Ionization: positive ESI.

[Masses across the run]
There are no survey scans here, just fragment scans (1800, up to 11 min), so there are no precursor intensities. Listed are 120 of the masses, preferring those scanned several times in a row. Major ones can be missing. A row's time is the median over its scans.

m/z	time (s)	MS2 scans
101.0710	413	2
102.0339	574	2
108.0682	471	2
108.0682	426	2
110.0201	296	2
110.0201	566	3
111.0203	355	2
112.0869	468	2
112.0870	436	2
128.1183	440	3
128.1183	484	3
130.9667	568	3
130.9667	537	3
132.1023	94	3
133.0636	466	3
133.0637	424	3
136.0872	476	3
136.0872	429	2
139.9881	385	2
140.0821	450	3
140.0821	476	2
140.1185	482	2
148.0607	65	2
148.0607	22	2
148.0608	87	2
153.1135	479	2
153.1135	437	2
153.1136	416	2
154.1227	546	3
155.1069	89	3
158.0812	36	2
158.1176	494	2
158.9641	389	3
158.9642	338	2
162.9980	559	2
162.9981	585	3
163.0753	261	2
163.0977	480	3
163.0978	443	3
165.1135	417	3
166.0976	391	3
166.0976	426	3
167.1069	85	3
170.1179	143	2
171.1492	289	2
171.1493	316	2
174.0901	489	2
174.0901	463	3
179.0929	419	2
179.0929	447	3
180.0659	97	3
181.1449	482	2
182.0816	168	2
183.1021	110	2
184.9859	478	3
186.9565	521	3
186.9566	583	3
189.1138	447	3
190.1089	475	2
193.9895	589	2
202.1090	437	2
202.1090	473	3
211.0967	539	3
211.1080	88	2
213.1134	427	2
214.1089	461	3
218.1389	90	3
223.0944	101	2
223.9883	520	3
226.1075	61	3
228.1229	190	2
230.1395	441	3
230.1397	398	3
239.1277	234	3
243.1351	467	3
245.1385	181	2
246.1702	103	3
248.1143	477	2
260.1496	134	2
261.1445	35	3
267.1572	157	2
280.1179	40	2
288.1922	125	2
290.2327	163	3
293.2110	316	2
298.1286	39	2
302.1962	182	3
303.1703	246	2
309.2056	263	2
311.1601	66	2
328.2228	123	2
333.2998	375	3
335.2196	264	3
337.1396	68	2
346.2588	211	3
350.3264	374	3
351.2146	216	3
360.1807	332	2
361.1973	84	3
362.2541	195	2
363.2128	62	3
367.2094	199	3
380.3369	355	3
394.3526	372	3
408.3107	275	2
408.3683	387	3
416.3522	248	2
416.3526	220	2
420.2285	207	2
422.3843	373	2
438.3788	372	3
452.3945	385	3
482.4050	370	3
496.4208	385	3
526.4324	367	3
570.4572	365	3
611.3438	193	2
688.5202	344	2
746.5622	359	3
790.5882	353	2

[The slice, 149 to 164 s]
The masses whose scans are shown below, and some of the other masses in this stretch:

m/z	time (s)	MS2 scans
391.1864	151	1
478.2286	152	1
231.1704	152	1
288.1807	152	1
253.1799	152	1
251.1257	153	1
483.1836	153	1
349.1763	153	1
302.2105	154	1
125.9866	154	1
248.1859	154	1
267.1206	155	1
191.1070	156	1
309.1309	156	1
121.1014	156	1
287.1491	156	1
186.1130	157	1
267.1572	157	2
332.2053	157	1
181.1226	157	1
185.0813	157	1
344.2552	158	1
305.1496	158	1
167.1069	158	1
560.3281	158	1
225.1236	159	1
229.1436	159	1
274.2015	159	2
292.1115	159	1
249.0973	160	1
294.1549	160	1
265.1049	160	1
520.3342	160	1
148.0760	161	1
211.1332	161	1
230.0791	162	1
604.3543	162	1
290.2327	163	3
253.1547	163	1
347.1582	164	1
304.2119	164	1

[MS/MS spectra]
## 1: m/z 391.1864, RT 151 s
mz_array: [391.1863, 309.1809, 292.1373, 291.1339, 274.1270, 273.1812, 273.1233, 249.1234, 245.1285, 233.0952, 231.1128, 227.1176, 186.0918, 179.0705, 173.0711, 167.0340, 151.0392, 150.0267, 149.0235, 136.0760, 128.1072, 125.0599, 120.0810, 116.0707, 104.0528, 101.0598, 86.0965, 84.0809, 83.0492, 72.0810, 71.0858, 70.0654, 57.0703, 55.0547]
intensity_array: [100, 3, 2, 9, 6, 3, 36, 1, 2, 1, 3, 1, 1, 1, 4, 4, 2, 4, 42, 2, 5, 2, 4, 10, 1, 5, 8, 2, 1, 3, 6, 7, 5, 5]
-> Formula candidates: C20H27N2O6+, score 0.68. If C20H27N2O6+: fragment formulas: 309.1809 C16H25N2O4+, 291.1339 C15H19N2O4+, 273.1233 C15H17N2O3+, 245.1285 C14H17N2O2+, 231.1128 C13H15N2O2+, 173.0711 C10H9N2O+, 167.0340 C8H7O4+, 149.0235 C8H5O3+, 136.0760 C8H10NO+, 128.1072 C7H14NO+, 125.0599 C7H9O2+, 120.0810 C8H10N+, 116.0707 C5H10NO2+, 101.0598 C5H9O2+, 86.0965 C5H12N+, 84.0809 C5H10N+, 72.0810 C4H10N+, 71.0858 C5H11+, 70.0654 C4H8N+, 57.0703 C4H9+, 55.0547 C4H7+.

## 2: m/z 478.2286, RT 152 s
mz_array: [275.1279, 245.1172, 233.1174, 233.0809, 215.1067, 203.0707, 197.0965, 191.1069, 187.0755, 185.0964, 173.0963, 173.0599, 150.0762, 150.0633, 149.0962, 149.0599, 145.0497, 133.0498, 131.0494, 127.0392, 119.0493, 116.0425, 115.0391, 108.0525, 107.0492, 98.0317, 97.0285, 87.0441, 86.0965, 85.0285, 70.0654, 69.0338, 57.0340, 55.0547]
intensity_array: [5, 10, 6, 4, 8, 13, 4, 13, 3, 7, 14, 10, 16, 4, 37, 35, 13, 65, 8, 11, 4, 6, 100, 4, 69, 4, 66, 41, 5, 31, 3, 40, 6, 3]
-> [M+NH4]+ of C21H32O11; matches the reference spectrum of CC(CCc1ccc(O)cc1)OC1OC(COC2OCC(O)(CO)C2O)C(O)C(O)C1O. A positional isomer or stereoisomer could give the same spectrum. Class: Fatty Acyls.
Peaks:
  m/z 245.1172 C15H17O3+
  m/z 233.1174 C14H17O3+
  m/z 233.0809 C13H13O4+
  m/z 215.1067 C14H15O2+
  m/z 203.0707 C12H11O3+
  m/z 197.0965 C14H13O+
  m/z 191.1069 C12H15O2+
  m/z 187.0755 C12H11O2+
  m/z 185.0964 C13H13O+
  m/z 173.0963 C12H13O+
  m/z 173.0599 C11H9O2+
  m/z 150.0762 C5H12NO4+
  m/z 149.0962 C10H13O+
  m/z 149.0599 C9H9O2+
  m/z 145.0497 C6H9O4+
  m/z 133.0498 C5H9O4+
  m/z 131.0494 C9H7O+
  m/z 127.0392 C6H7O3+
  m/z 119.0493 C8H7O+
  m/z 115.0391 C5H7O3+
  m/z 107.0492 C7H7O+
  m/z 97.0285 C5H5O2+
  m/z 87.0441 C4H7O2+
  m/z 85.0285 C4H5O2+
  m/z 69.0338 C4H5O+
  m/z 57.0340 C3H5O+
  m/z 55.0547 C4H7+

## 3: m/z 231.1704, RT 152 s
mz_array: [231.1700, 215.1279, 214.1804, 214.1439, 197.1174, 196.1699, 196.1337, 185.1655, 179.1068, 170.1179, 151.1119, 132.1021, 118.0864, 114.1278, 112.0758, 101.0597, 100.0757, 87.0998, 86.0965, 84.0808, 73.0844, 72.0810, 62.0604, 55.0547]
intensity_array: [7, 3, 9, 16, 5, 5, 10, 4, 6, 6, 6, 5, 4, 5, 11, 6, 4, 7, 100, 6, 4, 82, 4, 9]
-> Ion C11H23N2O3+, likely [M+H]+ of C11H22N2O3; structure open. Likely class: Carboxylic acids and derivatives.
Peaks:
  m/z 231.1700 C11H23N2O3+ precursor
  m/z 214.1439 C11H20NO3+ loss of NH3
  m/z 196.1337 C11H18NO2+ loss of H2O + NH3
  m/z 170.1179 C9H16NO2+ loss of C2H7NO
  m/z 151.1119 C10H15O+
  m/z 132.1021 C6H14NO2+ loss of C5H9NO
  m/z 114.1278 C7H16N+ loss of C4H7NO3
  m/z 112.0758 C6H10NO+ loss of C5H13NO2
  m/z 101.0597 C5H9O2+ loss of C6H14N2O
  m/z 86.0965 C5H12N+ loss of C6H11NO3
  m/z 84.0808 C5H10N+ loss of C6H13NO3
  m/z 72.0810 C4H10N+ loss of C7H13NO3
  m/z 55.0547 C4H7+ loss of C7H16N2O3
Ranked candidates for C11H22N2O3 [M+H]+:
  Valylleucine, CC(C)CC(NC(=O)C(N)C(C)C)C(=O)O: 0.12
  ValylIsoleucine, CCC(C)C(NC(=O)C(N)C(C)C)C(=O)O: 0.07
  other: 0.81

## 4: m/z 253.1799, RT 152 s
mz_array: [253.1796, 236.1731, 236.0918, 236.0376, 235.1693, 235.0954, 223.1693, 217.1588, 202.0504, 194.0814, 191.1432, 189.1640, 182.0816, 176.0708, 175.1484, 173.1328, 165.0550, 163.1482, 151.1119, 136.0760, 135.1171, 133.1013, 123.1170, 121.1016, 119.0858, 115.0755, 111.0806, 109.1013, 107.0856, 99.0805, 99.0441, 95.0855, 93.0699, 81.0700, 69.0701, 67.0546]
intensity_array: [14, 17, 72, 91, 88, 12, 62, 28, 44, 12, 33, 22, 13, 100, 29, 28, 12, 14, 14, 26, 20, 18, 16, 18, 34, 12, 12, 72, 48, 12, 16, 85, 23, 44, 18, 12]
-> Ion C15H25O3+, likely [M+H]+ of C15H24O3; structure open.
Peaks:
  m/z 253.1796 C15H25O3+ precursor
  m/z 235.1693 C15H23O2+ loss of H2O
  m/z 223.1693 C14H23O2+ loss of CH2O
  m/z 217.1588 C15H21O+ loss of 2 H2O
  m/z 191.1432 C13H19O+ loss of C2H6O2
  m/z 189.1640 C14H21+ loss of CH2O2 + H2O
  m/z 175.1484 C13H19+ loss of C2H6O3
  m/z 173.1328 C13H17+
  m/z 163.1482 C12H19+ loss of C3H6O3
  m/z 151.1119 C10H15O+ loss of C5H10O2
  m/z 135.1171 C10H15+ loss of C5H10O3
  m/z 133.1013 C10H13+ loss of C5H12O3
  m/z 123.1170 C9H15+ loss of C6H10O3
  m/z 121.1016 C9H13+ loss of C6H12O3
  m/z 119.0858 C9H11+ loss of C6H14O3
  m/z 115.0755 C6H11O2+ loss of C9H14O
  m/z 111.0806 C7H11O+ loss of C8H14O2
  m/z 109.1013 C8H13+ loss of C7H12O3
  m/z 107.0856 C8H11+ loss of C7H14O3
  m/z 99.0805 C6H11O+ loss of C9H14O2
  m/z 99.0441 C5H7O2+ loss of C10H18O
  m/z 95.0855 C7H11+ loss of C8H14O3
  m/z 93.0699 C7H9+ loss of C8H16O3
  m/z 81.0700 C6H9+ loss of C9H16O3
  m/z 69.0701 C5H9+ loss of C10H16O3
  m/z 67.0546 C5H7+ loss of C10H18O3
Ranked candidates for C15H24O3 [M+H]+:
  7-methylidene-10-oxo-4-propan-2-ylundec-5-enoic acid, C=C(C=CC(CCC(=O)O)C(C)C)CCC(C)=O: 0.16
  other: 0.84

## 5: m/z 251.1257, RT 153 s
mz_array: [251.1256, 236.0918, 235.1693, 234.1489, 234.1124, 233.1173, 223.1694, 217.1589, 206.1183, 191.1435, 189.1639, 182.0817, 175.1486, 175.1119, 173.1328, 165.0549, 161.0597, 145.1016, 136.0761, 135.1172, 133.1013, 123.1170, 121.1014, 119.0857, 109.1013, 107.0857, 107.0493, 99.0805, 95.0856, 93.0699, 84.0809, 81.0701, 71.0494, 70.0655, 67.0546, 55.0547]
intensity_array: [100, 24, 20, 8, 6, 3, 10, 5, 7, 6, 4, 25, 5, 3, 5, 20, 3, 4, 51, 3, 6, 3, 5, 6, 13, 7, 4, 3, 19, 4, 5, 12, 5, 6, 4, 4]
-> By mass alone: 135.1172 C10H15+, 123.1170 C9H15+, 121.1014 C9H13+, 109.1013 C8H13+, 107.0857 C8H11+, 99.0805 C6H11O+, 95.0856 C7H11+, 93.0699 C7H9+, 84.0809 C5H10N+, 81.0701 C6H9+, 71.0494 C4H7O+, 70.0655 C4H8N+, 67.0546 C5H7+, 55.0547 C4H7+.

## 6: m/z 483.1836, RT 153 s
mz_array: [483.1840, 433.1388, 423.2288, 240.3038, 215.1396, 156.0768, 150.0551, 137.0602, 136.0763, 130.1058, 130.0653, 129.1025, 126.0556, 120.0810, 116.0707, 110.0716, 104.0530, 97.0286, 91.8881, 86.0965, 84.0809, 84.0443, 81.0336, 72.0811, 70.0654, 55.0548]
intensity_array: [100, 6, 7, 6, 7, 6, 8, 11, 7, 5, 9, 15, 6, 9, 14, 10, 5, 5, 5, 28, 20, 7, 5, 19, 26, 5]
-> Elutes with scan 2, and the two masses fit one molecule, C21H32O11, as [M+NH4]+ there and [M+Na]+ here. Without that clue: By mass alone: 156.0768 C6H10N3O2+, 137.0602 C8H9O2+, 136.0763 C8H10NO+, 130.0653 C9H8N+, 129.1025 C6H13N2O+, 126.0556 C6H8NO2+, 120.0810 C8H10N+, 116.0707 C5H10NO2+, 110.0716 C5H8N3+, 97.0286 C5H5O2+, 86.0965 C5H12N+, 84.0809 C5H10N+, 84.0443 C4H6NO+, 81.0336 C5H5O+, 72.0811 C4H10N+, 70.0654 C4H8N+, 55.0548 C4H7+. Commonly read as 136.0763 (tyrosine immonium), 130.0653 (indole methylene), 120.0810 (phenylalanine immonium), though other structures fit. Formula candidates: C19H27N6O9+, score 0.14.

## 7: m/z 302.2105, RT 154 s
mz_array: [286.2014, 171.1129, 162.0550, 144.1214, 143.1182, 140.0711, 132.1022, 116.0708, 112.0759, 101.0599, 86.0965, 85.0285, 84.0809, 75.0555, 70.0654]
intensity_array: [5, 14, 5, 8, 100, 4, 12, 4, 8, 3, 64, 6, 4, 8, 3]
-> By mass alone: 132.1022 C6H14NO2+, 112.0759 C6H10NO+, 86.0965 C5H12N+, 85.0285 C4H5O2+, 75.0555 C2H7N2O+. Commonly read as 86.0965 (leucine or isoleucine immonium), though other structures fit.

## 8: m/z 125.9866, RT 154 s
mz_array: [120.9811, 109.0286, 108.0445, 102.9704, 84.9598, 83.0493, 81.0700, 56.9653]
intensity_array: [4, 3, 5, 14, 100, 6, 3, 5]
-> Probably not a sample metabolite as such: calcium adduct ion, CaC3H4NO2+.

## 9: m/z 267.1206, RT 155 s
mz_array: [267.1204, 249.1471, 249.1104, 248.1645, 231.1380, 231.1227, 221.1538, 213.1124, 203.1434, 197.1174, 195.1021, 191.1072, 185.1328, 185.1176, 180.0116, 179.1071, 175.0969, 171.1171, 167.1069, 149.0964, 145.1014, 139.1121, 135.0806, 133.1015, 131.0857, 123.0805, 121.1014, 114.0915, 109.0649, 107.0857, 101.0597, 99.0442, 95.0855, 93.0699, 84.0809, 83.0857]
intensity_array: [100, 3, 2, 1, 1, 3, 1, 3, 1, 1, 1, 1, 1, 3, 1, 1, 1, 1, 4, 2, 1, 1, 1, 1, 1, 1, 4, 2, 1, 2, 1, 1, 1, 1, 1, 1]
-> Neutral losses: H2O to 249.1104. By mass alone: 139.1121 C9H15O+, 131.0857 C10H11+, 123.0805 C8H11O+, 121.1014 C9H13+, 114.0915 C6H12NO+, 109.0649 C7H9O+, 107.0857 C8H11+, 101.0597 C5H9O2+, 99.0442 C5H7O2+, 95.0855 C7H11+, 93.0699 C7H9+, 84.0809 C5H10N+, 83.0857 C6H11+. Commonly read as 84.0809 (lysine or pipecolate immonium), though other structures fit.

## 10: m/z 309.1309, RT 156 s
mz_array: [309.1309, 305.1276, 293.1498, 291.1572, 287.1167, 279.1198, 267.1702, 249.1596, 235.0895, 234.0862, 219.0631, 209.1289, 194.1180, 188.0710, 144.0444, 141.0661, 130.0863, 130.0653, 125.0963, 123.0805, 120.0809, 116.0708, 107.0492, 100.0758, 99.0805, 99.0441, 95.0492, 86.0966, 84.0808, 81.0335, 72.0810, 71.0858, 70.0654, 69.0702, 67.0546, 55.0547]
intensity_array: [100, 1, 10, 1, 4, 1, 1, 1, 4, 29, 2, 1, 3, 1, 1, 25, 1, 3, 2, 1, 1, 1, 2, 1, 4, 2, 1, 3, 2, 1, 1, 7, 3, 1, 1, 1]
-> Ion C14H22NaO6+, likely [M+Na]+ of C14H22O6; structure open.

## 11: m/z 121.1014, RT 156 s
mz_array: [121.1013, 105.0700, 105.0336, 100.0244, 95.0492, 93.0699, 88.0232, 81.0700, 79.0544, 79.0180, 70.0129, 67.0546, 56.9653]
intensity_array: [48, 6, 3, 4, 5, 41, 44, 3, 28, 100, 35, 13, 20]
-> The ion is C9H13+. A better scan would help confirm this. Some main peaks are unassigned, so the spectrum may be mixed.

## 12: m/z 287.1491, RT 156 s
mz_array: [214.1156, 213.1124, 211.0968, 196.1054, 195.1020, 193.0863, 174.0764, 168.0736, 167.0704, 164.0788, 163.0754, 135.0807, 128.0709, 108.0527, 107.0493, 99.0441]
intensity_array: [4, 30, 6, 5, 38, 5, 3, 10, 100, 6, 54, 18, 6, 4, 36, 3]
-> Elutes with scan 10, and the two masses fit one molecule, C14H22O6, as [M+Na]+ there and [M+H]+ here. So this ion is probably C14H23O6+.
Peaks:
  m/z 213.1124 C11H17O4+ loss of C3H6O2
  m/z 211.0968 C11H15O4+ loss of C3H8O2
  m/z 195.1020 C11H15O3+ loss of C3H8O3
  m/z 193.0863 C11H13O3+
  m/z 167.0704 C9H11O3+ loss of C5H12O3
  m/z 135.0807 C9H11O+ loss of C5H12O5
  m/z 107.0493 C7H7O+ loss of C7H16O5
Ranked candidates for C14H22O6 [M+H]+:
  COc1cc(CCCO)cc(OC)c1OC(CO)CO: 0.14
  other: 0.86

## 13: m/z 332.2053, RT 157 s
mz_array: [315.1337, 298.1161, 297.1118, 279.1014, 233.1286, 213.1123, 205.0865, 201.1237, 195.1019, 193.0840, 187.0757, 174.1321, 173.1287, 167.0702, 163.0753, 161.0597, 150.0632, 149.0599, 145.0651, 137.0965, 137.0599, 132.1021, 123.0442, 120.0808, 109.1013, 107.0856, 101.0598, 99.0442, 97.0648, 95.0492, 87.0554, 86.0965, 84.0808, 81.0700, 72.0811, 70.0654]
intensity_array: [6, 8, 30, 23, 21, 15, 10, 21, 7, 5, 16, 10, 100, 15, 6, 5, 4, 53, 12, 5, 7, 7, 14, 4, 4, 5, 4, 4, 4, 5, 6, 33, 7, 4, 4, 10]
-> By mass alone: 173.1287 C8H17N2O2+, 132.1021 C6H14NO2+, 123.0442 C7H7O2+, 87.0554 C3H7N2O+, 86.0965 C5H12N+, 84.0808 C5H10N+, 70.0654 C4H8N+. Commonly read as 86.0965 (leucine or isoleucine immonium), though other structures fit.

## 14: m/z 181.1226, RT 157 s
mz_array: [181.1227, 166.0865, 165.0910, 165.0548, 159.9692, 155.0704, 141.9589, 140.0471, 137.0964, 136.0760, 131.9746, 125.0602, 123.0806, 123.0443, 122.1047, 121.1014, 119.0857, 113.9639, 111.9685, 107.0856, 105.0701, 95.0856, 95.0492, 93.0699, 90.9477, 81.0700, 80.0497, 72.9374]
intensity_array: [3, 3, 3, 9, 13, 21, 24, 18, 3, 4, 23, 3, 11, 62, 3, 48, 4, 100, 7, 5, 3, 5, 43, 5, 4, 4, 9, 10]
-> Ion C11H17O2+, likely [M+H]+ of C11H16O2; structure open. Some main peaks are unassigned, so the spectrum may be mixed.

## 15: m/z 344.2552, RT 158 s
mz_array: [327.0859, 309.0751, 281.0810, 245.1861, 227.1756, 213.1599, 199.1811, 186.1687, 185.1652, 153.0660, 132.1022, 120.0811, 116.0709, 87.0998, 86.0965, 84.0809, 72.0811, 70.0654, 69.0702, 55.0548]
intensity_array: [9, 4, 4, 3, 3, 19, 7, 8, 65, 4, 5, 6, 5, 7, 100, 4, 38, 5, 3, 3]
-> Ion C17H34N3O4+, likely [M+H]+ of C17H33N3O4; structure open. Likely class: Polypeptides.
Peaks:
  m/z 213.1599 C11H21N2O2+ loss of C6H13NO2
  m/z 199.1811 C11H23N2O+ loss of C6H11NO3
  m/z 185.1652 C10H21N2O+ loss of C7H13NO3
  m/z 153.0660 C7H9N2O2+
  m/z 132.1022 C6H14NO2+
  m/z 120.0811 C8H10N+
  m/z 116.0709 C5H10NO2+
  m/z 86.0965 C5H12N+
  m/z 72.0811 C4H10N+
  m/z 70.0654 C4H8N+
Ranked candidates for C17H33N3O4 [M+H]+:
  Val-Ile-Ile, CCC(C)C(NC(=O)C(NC(=O)C(N)C(C)C)C(C)CC)C(=O)O: 0.06
  Val-Ile-Leu, CCC(C)C(NC(=O)C(N)C(C)C)C(=O)NC(CC(C)C)C(=O)O: 0.04
  Val-Leu-Ile, CCC(C)C(NC(=O)C(CC(C)C)NC(=O)C(N)C(C)C)C(=O)O: 0.03
  other: 0.87

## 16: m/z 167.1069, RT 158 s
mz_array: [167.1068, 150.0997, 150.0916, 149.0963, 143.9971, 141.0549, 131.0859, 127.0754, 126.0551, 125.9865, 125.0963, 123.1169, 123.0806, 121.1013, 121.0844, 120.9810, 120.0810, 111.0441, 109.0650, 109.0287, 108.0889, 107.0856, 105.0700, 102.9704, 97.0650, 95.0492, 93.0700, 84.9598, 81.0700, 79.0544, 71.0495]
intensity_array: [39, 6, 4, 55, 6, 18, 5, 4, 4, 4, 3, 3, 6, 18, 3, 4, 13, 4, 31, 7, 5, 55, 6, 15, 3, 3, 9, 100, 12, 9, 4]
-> Neutral losses: H2O to 149.0963, CH2O2 to 121.1013, C2H4O2 to 107.0856. By mass alone: 149.0963 C10H13O+, 123.0806 C8H11O+, 121.1013 C9H13+, 120.0810 C8H10N+, 109.0650 C7H9O+, 109.0287 C6H5O2+, 107.0856 C8H11+, 105.0700 C8H9+, 93.0700 C7H9+, 81.0700 C6H9+, 79.0544 C6H7+.

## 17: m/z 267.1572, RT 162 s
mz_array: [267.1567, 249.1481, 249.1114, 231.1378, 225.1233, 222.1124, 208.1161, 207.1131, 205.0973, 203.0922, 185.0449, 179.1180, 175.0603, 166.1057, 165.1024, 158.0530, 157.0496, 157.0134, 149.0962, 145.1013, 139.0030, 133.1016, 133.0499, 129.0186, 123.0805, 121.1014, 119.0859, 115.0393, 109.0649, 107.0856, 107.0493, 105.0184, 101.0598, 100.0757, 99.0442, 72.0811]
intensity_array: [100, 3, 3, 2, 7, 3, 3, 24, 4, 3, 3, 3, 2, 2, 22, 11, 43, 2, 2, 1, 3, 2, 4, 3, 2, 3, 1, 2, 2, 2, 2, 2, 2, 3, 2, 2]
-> Ion formula probably C13H24NaO4+. A better scan would help confirm this.

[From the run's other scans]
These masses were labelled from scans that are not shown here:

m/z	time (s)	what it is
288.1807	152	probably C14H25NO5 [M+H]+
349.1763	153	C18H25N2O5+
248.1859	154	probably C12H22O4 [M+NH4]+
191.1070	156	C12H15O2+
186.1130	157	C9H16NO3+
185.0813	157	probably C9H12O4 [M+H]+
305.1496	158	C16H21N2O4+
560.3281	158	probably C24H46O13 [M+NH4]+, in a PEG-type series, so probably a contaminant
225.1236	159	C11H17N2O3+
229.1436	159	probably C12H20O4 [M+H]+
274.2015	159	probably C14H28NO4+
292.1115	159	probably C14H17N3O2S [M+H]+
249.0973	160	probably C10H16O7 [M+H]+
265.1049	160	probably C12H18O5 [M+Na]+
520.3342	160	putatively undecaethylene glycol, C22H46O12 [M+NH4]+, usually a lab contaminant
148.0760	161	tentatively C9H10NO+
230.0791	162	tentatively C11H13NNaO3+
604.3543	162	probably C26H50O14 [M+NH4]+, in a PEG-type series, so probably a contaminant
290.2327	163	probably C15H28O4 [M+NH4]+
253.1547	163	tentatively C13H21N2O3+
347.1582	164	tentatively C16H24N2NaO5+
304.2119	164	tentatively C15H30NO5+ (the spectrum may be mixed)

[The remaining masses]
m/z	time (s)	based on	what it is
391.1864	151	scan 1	unassigned
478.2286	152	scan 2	putatively CC(CCc1ccc(O)cc1)OC1OC(COC2OCC(O)(CO)C2O)C(O)C(O)C1O or an isomer, C21H32O11 [M+NH4]+
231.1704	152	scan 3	probably C11H22N2O3 [M+H]+
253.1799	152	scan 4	probably C15H24O3 [M+H]+
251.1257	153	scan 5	unassigned
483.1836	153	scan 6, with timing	probably [M+Na]+ of the molecule that gives 478.2286 (C21H32O11)
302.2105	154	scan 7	unassigned
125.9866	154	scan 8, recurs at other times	probably a calcium adduct ion (perhaps background, or a peak's tail)
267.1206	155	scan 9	unassigned
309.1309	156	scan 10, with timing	probably [M+Na]+ of the molecule that gives 287.1491 (C14H22O6)
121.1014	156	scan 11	probably C9H13+ (the spectrum may be mixed)
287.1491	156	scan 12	probably C14H22O6 [M+H]+
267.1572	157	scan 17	tentatively C13H24NaO4+
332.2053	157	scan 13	unassigned
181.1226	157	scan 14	probably C11H16O2 [M+H]+ (the spectrum may be mixed)
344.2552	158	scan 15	probably C17H33N3O4 [M+H]+
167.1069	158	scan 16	unassigned
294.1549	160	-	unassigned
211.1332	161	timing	probably [M+H-H2O]+ of the molecule that gives 229.1436 (C12H20O4)

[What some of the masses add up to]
- At 152 s, 2 masses probably come from one molecule, putatively CC(CCc1ccc(O)cc1)OC1OC(COC2OCC(O)(CO)C2O)C(O)C(O)C1O or an isomer (C21H32O11): 478.2286 [M+NH4]+ and 483.1836 [M+Na]+.
- At 156 s, 2 masses probably come from one molecule, C14H22O6: 287.1491 [M+H]+ and 309.1309 [M+Na]+.
- At 159 s, 2 masses probably come from one molecule, C12H20O4: 229.1436 [M+H]+ and 211.1332 [M+H-H2O]+.